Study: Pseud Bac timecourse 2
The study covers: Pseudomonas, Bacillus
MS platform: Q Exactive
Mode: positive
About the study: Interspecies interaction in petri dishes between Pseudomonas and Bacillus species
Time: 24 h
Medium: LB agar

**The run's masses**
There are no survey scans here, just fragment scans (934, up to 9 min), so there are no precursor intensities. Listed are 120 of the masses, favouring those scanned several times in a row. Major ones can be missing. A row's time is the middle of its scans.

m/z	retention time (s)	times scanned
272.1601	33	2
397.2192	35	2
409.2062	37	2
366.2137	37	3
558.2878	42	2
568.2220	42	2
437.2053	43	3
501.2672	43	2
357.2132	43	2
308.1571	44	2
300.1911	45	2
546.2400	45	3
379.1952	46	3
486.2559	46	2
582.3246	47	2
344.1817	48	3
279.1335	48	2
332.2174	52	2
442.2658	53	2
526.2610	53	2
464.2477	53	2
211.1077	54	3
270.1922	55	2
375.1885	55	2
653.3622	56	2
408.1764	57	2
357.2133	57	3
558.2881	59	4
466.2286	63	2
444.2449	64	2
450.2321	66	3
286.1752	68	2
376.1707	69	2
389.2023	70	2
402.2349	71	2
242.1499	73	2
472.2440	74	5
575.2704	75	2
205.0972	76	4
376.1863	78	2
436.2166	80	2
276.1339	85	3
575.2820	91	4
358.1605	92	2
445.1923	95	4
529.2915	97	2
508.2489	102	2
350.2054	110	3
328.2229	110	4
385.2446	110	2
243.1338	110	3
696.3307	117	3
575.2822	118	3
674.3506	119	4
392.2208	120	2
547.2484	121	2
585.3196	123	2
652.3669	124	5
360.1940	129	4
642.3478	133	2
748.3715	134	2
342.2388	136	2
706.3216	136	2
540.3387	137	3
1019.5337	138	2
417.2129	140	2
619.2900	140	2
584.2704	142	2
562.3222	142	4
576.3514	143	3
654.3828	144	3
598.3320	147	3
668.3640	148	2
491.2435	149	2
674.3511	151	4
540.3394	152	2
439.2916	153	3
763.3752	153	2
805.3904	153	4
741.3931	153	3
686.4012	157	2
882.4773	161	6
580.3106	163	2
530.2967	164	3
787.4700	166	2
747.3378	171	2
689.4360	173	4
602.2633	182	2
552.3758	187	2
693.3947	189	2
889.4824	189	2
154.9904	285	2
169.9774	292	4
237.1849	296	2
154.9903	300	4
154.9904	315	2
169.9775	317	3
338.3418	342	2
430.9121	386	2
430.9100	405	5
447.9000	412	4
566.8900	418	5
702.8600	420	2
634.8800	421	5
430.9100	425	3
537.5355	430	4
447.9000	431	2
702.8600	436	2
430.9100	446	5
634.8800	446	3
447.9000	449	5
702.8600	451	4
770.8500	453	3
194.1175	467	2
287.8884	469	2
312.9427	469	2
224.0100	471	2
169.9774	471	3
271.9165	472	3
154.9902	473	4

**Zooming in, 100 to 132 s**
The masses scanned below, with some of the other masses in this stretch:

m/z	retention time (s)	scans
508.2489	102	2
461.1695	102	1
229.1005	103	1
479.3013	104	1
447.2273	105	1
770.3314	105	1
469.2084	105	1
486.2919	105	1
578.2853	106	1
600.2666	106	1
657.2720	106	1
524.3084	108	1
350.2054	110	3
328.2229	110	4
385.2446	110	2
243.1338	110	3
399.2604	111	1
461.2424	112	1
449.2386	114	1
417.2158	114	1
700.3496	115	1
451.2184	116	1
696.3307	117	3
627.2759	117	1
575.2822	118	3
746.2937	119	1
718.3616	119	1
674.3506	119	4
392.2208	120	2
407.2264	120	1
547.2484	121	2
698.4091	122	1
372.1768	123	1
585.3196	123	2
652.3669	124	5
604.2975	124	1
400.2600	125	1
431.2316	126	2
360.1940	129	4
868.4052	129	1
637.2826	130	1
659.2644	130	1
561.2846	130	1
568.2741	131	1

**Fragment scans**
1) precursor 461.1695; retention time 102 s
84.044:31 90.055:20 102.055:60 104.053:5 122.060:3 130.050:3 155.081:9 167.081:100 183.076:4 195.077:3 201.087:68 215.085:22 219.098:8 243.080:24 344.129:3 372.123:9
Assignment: Likely formula C18H28N4O8S ([M+H]+, ion C18H29N4O8S+). Confidence 0.96. Likely class: Polypeptides.
Structure candidates, most likely first:
CSCCC(NC(=O)C1CCC(=O)N1)C(=O)NC(CCC(=O)O)C(=O)NC(C)C(=O)O as [M+H]+ (in silico): 0.17
CSCCC(NC(=O)C(N)CCC(=O)O)C(=O)NC(CCC(=O)O)C(=O)NC(C)C(=O)O as [M+H-H2O]+ (in silico): 0.03
not listed: 0.80
Annotated peaks:
372.123 C15H22N3O6S+ (C3H7NO2 lost)
219.098 C8H15N2O5+
201.087 C8H13N2O4+
167.081 C8H11N2O2+
155.081 C7H11N2O2+
104.053 C4H10NS+
102.055 C4H8NO2+
90.055 C3H8NO2+
84.044 C4H6NO+

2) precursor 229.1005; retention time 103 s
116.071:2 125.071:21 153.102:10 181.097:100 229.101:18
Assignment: The ion is C10H17N2O2S+. Confidence 1.00.
Annotated peaks:
229.101 precursor
181.097 C9H13N2O2+ (CH4S lost)
153.102 C8H13N2O+ (C2H4OS lost)
125.071 C6H9N2O+

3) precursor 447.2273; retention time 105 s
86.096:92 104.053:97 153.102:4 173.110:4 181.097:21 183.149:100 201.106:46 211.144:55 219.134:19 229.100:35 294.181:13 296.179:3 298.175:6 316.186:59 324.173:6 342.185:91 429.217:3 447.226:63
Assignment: Likely formula C19H34N4O6S ([M+H]+, ion C19H35N4O6S+). Confidence 0.99.
Annotated peaks:
447.226 precursor
342.185 C16H28N3O3S+
324.173 C16H26N3O2S+
316.186 C14H26N3O5+
298.175 C14H24N3O4+
294.181 C15H24N3O3+
219.134 C9H19N2O4+
211.144 C11H19N2O2+
201.106 C9H17N2OS+
183.149 C10H19N2O+
181.097 C9H13N2O2+
104.053 C4H10NS+
86.096 C5H12N+

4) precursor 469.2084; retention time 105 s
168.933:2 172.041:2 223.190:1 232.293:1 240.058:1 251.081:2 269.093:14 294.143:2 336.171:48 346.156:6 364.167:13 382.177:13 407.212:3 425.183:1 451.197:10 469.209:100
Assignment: Appears at about the same time as scan 3, and together they fit one molecule, C19H34N4O6S, as [M+H]+ there and [M+Na]+ here. The ion is then C19H34N4NaO6S+.
Annotated peaks:
469.209 precursor
451.197 C19H32N4NaO5S+ (H2O lost)
382.177 C16H29N3NaO4S+ (C3H5NO2 lost)
346.156 C16H25N3NaO2S+
336.171 C15H27N3NaO2S+
269.093 C10H18N2NaO3S+
172.041 C5H11NNaO2S+

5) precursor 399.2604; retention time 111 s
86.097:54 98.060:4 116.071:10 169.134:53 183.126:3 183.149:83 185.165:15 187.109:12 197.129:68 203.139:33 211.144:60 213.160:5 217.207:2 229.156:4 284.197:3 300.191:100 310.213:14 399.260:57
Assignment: Likely formula C19H34N4O5 ([M+H]+, ion C19H35N4O5+). Confidence 1.00. Likely class: Polypeptides.
Structure candidates for C19H34N4O5 [M+H]+, most likely first:
CCC(C)C(NC(=O)C1CCCN1C(=O)C(N)C(C)C)C(=O)NC(C)C(=O)O (in silico): 0.06
CC(C)CC(NC(=O)C1CCCN1C(=O)C(N)C(C)C)C(=O)NC(C)C(=O)O (in silico): 0.06
not listed: 0.88
Annotated peaks:
399.260 precursor
310.213 C16H28N3O3+ (C3H7NO2 lost)
300.191 C14H26N3O4+ (C5H9NO lost)
213.160 C11H21N2O2+
211.144 C11H19N2O2+
203.139 C9H19N2O3+
197.129 C10H17N2O2+
187.109 C8H15N2O3+
185.165 C10H21N2O+
183.149 C10H19N2O+
169.134 C9H17N2O+
116.071 C5H10NO2+
86.097 C5H12N+

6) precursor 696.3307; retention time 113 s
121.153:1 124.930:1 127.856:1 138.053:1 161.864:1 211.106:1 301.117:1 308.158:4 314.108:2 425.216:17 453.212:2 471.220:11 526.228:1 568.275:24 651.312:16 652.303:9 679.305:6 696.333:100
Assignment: [M+Na]+ of C32H47N7O9; a weak lead is CC(N)C(=O)NC(C(=O)N1CCCC1C(=O)NC(Cc1ccc(O)cc1)C(=O)N1CCCC1C(=O)NC(CCC(N)=O)C(=O)O)C(C)C or something close to it. Confidence 0.51.
Structure candidates for C32H47N7O9 [M+Na]+, most likely first:
CC(N)C(=O)NC(C(=O)N1CCCC1C(=O)NC(Cc1ccc(O)cc1)C(=O)N1CCCC1C(=O)NC(CCC(N)=O)C(=O)O)C(C)C: 0.43
CC(=O)NCCCCC(N)C(=O)N1CCCC1C(=O)NC(Cc1ccc(O)cc1)C(=O)N1CCCC1C(=O)NC(CCC(N)=O)C(=O)O (in silico): 0.05
not listed: 0.52
Annotated peaks:
696.333 precursor
679.305 C32H44N6NaO9+ (NH3 lost)
652.303 C30H43N7NaO8+ (C2H4O lost)
651.312 C31H44N6NaO8+ (CH3NO lost)

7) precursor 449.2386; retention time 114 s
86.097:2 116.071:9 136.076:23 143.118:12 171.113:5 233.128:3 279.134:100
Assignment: Likely formula C22H32N4O6 ([M+H]+, ion C22H33N4O6+). Confidence 0.97. Likely class: Polypeptides.
Structure candidates for C22H32N4O6 [M+H]+, most likely first:
CCC(C)C(NC(=O)CN)C(=O)N1CCCC1C(=O)NC(Cc1ccc(O)cc1)C(=O)O (in silico): 0.17
CC(N)C(=O)NC(C(=O)N1CCCC1C(=O)NC(Cc1ccc(O)cc1)C(=O)O)C(C)C (in silico): 0.03
CC(C)CC(NC(=O)CN)C(=O)N1CCCC1C(=O)NC(Cc1ccc(O)cc1)C(=O)O (in silico): 0.03
not listed: 0.77
Annotated peaks:
279.134 C14H19N2O4+
171.113 C8H15N2O2+
143.118 C7H15N2O+
136.076 C8H10NO+
116.071 C5H10NO2+

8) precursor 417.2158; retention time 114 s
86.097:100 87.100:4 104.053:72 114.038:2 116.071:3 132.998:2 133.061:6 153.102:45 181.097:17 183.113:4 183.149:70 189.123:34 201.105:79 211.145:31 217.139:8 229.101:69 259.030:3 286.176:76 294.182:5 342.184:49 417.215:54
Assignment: Likely formula C18H32N4O5S ([M+H]+, ion C18H33N4O5S+). Confidence 0.99. Likely class: Polypeptides.
Structure candidates for C18H32N4O5S [M+H]+, most likely first:
CSCCC(N)C(=O)N1CCCC1C(=O)NC(CC(C)C)C(=O)NCC(=O)O (in silico): 0.12
CCC(C)C(NC(=O)C1CCCN1C(=O)C(N)CCSC)C(=O)NCC(=O)O (in silico): 0.04
not listed: 0.84
Annotated peaks:
417.215 precursor
342.184 C16H28N3O3S+ (C2H5NO2 lost)
294.182 C15H24N3O3+
286.176 C13H24N3O4+
211.145 C11H19N2O2+
201.105 C9H17N2OS+
189.123 C8H17N2O3+
183.149 C10H19N2O+
181.097 C9H13N2O2+
153.102 C8H13N2O+
133.061 C4H9N2O3+
104.053 C4H10NS+
86.097 C5H12N+

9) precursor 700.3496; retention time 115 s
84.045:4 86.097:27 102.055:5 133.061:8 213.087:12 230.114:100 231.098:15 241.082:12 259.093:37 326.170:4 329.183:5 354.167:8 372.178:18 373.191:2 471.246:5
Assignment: Likely formula C30H49N7O12 ([M+H]+, ion C30H50N7O12+). Confidence 0.99. Likely class: Carboxylic acids and derivatives.
Structure candidates for C30H49N7O12 [M+H]+, most likely first:
CCC(C)C(NC(=O)C(CCC(=O)O)NC(=O)C(N)CCC(=O)O)C(=O)NC(C(=O)N1CCCC1C(=O)NC(CC(N)=O)C(=O)O)C(C)C: 0.49
not listed: 0.51
Annotated peaks:
329.183 C14H25N4O5+
213.087 C9H13N2O4+
133.061 C4H9N2O3+
102.055 C4H8NO2+
86.097 C5H12N+

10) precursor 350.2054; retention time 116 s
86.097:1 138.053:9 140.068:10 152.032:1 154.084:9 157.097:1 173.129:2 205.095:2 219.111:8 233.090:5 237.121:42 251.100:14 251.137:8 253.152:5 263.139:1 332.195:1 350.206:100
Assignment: Likely formula C16H29N3O4 ([M+Na]+, ion C16H29N3NaO4+). Confidence 0.76.
Annotated peaks:
350.206 precursor
253.152 C11H22N2NaO3+ (C5H7NO lost)
251.137 C11H20N2NaO3+ (C5H9NO lost)
251.100 C10H16N2NaO4+ (C6H13N lost)
237.121 C10H18N2NaO3+
233.090 C10H14N2NaO3+
219.111 C10H16N2NaO2+
205.095 C9H14N2NaO2+
173.129 C8H17N2O2+
154.084 C6H13NNaO2+
140.068 C5H11NNaO2+
138.053 C5H9NNaO2+

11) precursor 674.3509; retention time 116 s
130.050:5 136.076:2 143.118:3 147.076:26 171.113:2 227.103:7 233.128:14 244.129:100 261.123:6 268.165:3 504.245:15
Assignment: Comes out with scan 6, and the two masses fit one molecule, C32H47N7O9, as [M+Na]+ there and [M+H]+ here. From this scan alone: Likely formula C30H49N7O9 ([M+Na]+, ion C30H49N7NaO9+). Confidence 0.85. Likely class: Polypeptides. This ion alone may not settle the call.
Annotated peaks:
261.123 C14H17N2O3+
233.128 C13H17N2O2+
147.076 C5H11N2O3+
130.050 C5H8NO3+

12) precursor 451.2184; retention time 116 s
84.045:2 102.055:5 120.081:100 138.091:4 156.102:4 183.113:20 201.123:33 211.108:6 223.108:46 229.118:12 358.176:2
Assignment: The ion is C21H31N4O7+. Confidence 1.00. Likely class: Polypeptides.
Annotated peaks:
229.118 C10H17N2O4+
223.108 C11H15N2O3+
211.108 C10H15N2O3+
201.123 C9H17N2O3+
183.113 C9H15N2O2+
120.081 C8H10N+
102.055 C4H8NO2+

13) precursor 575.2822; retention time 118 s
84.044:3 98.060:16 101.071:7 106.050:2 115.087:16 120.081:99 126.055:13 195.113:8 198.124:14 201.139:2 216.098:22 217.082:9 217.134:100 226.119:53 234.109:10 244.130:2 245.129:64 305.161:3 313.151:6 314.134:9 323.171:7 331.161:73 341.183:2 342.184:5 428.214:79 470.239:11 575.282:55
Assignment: Likely NC(=O)CCC(NC(=O)C1CCCN1C(=O)C1CCCN1C(=O)C(N)Cc1ccccc1)C(=O)NC(CO)C(=O)O or a close isomer (C27H38N6O8, [M+H]+). Confidence 0.79. Likely class: Polypeptides.
Annotated peaks:
575.282 precursor
470.239 C24H32N5O5+
428.214 C18H30N5O7+
342.184 C24H24NO+
331.161 C13H23N4O6+
314.134 C13H20N3O6+
313.151 C13H21N4O5+
245.129 C14H17N2O2+
234.109 C8H16N3O5+
226.119 C10H16N3O3+
217.134 C13H17N2O+
216.098 C8H14N3O4+
198.124 C9H16N3O2+
195.113 C10H15N2O2+
126.055 C6H8NO2+
120.081 C8H10N+
115.087 C5H11N2O+
101.071 C4H9N2O+
98.060 C5H8NO+

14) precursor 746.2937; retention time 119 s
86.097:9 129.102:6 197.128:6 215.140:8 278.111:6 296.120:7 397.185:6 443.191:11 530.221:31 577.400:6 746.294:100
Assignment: Likely formula C31H45N7O13 ([M+Na]+, ion C31H45N7NaO13+). This ion alone may not settle the call. Confidence 0.78.
Annotated peaks:
746.294 precursor
197.128 C10H17N2O2+
129.102 C6H13N2O+
86.097 C5H12N+

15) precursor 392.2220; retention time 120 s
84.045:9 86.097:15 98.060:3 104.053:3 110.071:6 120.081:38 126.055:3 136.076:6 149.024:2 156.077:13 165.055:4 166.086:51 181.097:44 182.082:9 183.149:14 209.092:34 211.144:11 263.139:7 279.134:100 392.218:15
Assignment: By mass alone: 136.076 C8H10NO+, 120.081 C8H10N+, 86.097 C5H12N+, 84.045 C4H6NO+. Often a marker: 120.081 (phenylalanine immonium), 86.097 (leucine or isoleucine immonium); isomers are possible. Candidate ion formulas, none certain: C17H34N3O5S+ 0.12. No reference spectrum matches.

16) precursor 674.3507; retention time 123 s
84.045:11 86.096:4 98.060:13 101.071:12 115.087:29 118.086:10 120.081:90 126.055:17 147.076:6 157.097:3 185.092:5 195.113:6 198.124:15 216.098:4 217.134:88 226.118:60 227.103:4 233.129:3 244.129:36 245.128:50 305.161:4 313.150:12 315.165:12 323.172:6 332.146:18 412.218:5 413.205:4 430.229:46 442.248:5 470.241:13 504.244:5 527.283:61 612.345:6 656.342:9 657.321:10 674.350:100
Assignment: Appears at about the same time as scan 6, and together they fit one molecule, C32H47N7O9, as [M+Na]+ there and [M+H]+ here. Going by this scan only: Likely formula C30H49N7O9 ([M+Na]+, ion C30H49N7NaO9+). Confidence 0.89. Likely class: Polypeptides. This ion alone may not settle the call.
Annotated peaks:
674.350 precursor
657.321 C30H46N6NaO9+ (NH3 lost)
442.248 C28H32N3O2+
245.128 C14H17N2O2+
226.118 C10H16N3O3+
217.134 C13H17N2O+
198.124 C9H16N3O2+
195.113 C10H15N2O2+
185.092 C8H13N2O3+
147.076 C5H11N2O3+
126.055 C6H8NO2+
120.081 C8H10N+
118.086 C5H12NO2+
115.087 C5H11N2O+
101.071 C4H9N2O+
98.060 C5H8NO+
84.045 C4H6NO+

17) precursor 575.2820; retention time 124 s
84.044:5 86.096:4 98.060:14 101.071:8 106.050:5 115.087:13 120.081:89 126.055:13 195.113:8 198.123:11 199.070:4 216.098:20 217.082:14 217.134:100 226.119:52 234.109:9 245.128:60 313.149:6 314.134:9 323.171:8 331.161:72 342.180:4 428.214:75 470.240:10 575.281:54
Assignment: Likely NC(=O)CCC(NC(=O)C1CCCN1C(=O)C1CCCN1C(=O)C(N)Cc1ccccc1)C(=O)NC(CO)C(=O)O or a close isomer (C27H38N6O8, [M+H]+). Confidence 0.79. Likely class: Polypeptides.
Annotated peaks:
575.281 precursor
470.240 C24H32N5O5+
428.214 C18H30N5O7+
331.161 C13H23N4O6+
314.134 C13H20N3O6+
313.149 C13H21N4O5+
245.128 C14H17N2O2+
234.109 C8H16N3O5+
226.119 C10H16N3O3+
217.134 C13H17N2O+
216.098 C8H14N3O4+
198.123 C9H16N3O2+
195.113 C10H15N2O2+
126.055 C6H8NO2+
120.081 C8H10N+
115.087 C5H11N2O+
106.050 C3H8NO3+
101.071 C4H9N2O+
98.060 C5H8NO+
84.044 C4H6NO+

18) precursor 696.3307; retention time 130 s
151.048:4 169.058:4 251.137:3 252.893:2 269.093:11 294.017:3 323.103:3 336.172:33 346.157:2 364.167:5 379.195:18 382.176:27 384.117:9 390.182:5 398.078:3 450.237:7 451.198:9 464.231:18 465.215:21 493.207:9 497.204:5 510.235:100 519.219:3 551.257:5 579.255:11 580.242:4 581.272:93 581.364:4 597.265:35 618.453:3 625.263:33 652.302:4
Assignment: [M+Na]+ of C32H47N7O9; a weak lead is CC(C)C(NC(=O)C(CO)NC(=O)C(CCC(N)=O)NC(=O)C1CCCN1C(=O)C1CCCN1C(=O)C(N)Cc1ccccc1)C(=O)O or something close to it. A better scan would help confirm this. Confidence 0.55.
Annotated peaks:
551.257 C26H36N6NaO6+
497.204 C25H29N4O7+
390.182 C23H24N3O3+
169.058 C5H10N2NaO3+

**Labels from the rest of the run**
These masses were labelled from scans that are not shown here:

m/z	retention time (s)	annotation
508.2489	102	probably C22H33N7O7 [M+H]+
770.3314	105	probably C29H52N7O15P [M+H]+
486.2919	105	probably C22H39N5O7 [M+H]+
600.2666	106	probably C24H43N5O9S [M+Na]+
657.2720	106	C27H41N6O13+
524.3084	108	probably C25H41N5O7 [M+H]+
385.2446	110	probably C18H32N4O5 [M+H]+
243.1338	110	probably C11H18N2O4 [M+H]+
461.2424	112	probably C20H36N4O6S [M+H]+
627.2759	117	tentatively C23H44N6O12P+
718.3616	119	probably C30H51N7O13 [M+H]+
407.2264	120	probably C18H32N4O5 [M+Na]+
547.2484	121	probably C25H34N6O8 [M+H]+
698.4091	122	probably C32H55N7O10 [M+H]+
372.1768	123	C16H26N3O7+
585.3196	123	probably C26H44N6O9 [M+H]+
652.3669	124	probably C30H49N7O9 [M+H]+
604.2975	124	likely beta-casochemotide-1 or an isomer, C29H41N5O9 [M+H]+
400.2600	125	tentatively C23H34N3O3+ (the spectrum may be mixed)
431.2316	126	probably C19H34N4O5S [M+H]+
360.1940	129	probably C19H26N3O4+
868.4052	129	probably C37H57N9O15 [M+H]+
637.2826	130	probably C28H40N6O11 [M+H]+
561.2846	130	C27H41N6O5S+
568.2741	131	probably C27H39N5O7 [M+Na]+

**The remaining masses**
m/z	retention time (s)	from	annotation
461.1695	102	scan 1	probably C18H28N4O8S [M+H]+
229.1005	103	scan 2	C10H17N2O2S+
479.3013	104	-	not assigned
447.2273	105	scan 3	probably C19H34N4O6S [M+H]+
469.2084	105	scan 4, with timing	probably [M+Na]+ of the molecule that gives 447.2273 (C19H34N4O6S)
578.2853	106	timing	probably [M+H]+ of the molecule that gives 600.2666 (C24H43N5O9S)
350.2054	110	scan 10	probably C16H29N3O4 [M+Na]+
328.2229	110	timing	probably [M+H]+ of the molecule that gives 350.2054 (C16H29N3O4)
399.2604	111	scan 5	probably C19H34N4O5 [M+H]+
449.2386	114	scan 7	probably C22H32N4O6 [M+H]+
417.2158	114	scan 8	probably C18H32N4O5S [M+H]+
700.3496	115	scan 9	probably C30H49N7O12 [M+H]+
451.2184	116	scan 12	C21H31N4O7+
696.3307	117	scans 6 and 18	tentatively CC(N)C(=O)NC(C(=O)N1CCCC1C(=O)NC(Cc1ccc(O)cc1)C(=O)N1CCCC1C(=O)NC(CCC(N)=O)C(=O)O)C(C)C or an isomer, C32H47N7O9 [M+Na]+
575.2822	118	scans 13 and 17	likely NC(=O)CCC(NC(=O)C1CCCN1C(=O)C1CCCN1C(=O)C(N)Cc1ccccc1)C(=O)NC(CO)C(=O)O or an isomer, C27H38N6O8 [M+H]+
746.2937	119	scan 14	probably C31H45N7O13 [M+Na]+
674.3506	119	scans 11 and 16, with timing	probably C30H49N7O9 [M+Na]+, though it may just be [M+H]+ of the molecule that gives 696.3307 (C32H47N7O9)
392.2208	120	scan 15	not assigned
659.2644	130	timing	probably [M+Na]+ of the molecule that gives 637.2826 (C28H40N6O11)

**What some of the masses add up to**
- At 105 s, 2 masses probably come from one molecule, C19H34N4O6S: 447.2273 [M+H]+ and 469.2084 [M+Na]+.
- At 106 s, 2 masses probably come from one molecule, C24H43N5O9S: 600.2666 [M+Na]+ and 578.2853 [M+H]+.
- At 110 s, 2 masses probably come from one molecule, C16H29N3O4: 350.2054 [M+Na]+ and 328.2229 [M+H]+.
- At 130 s, 2 masses probably come from one molecule, C28H40N6O11: 637.2826 [M+H]+ and 659.2644 [M+Na]+.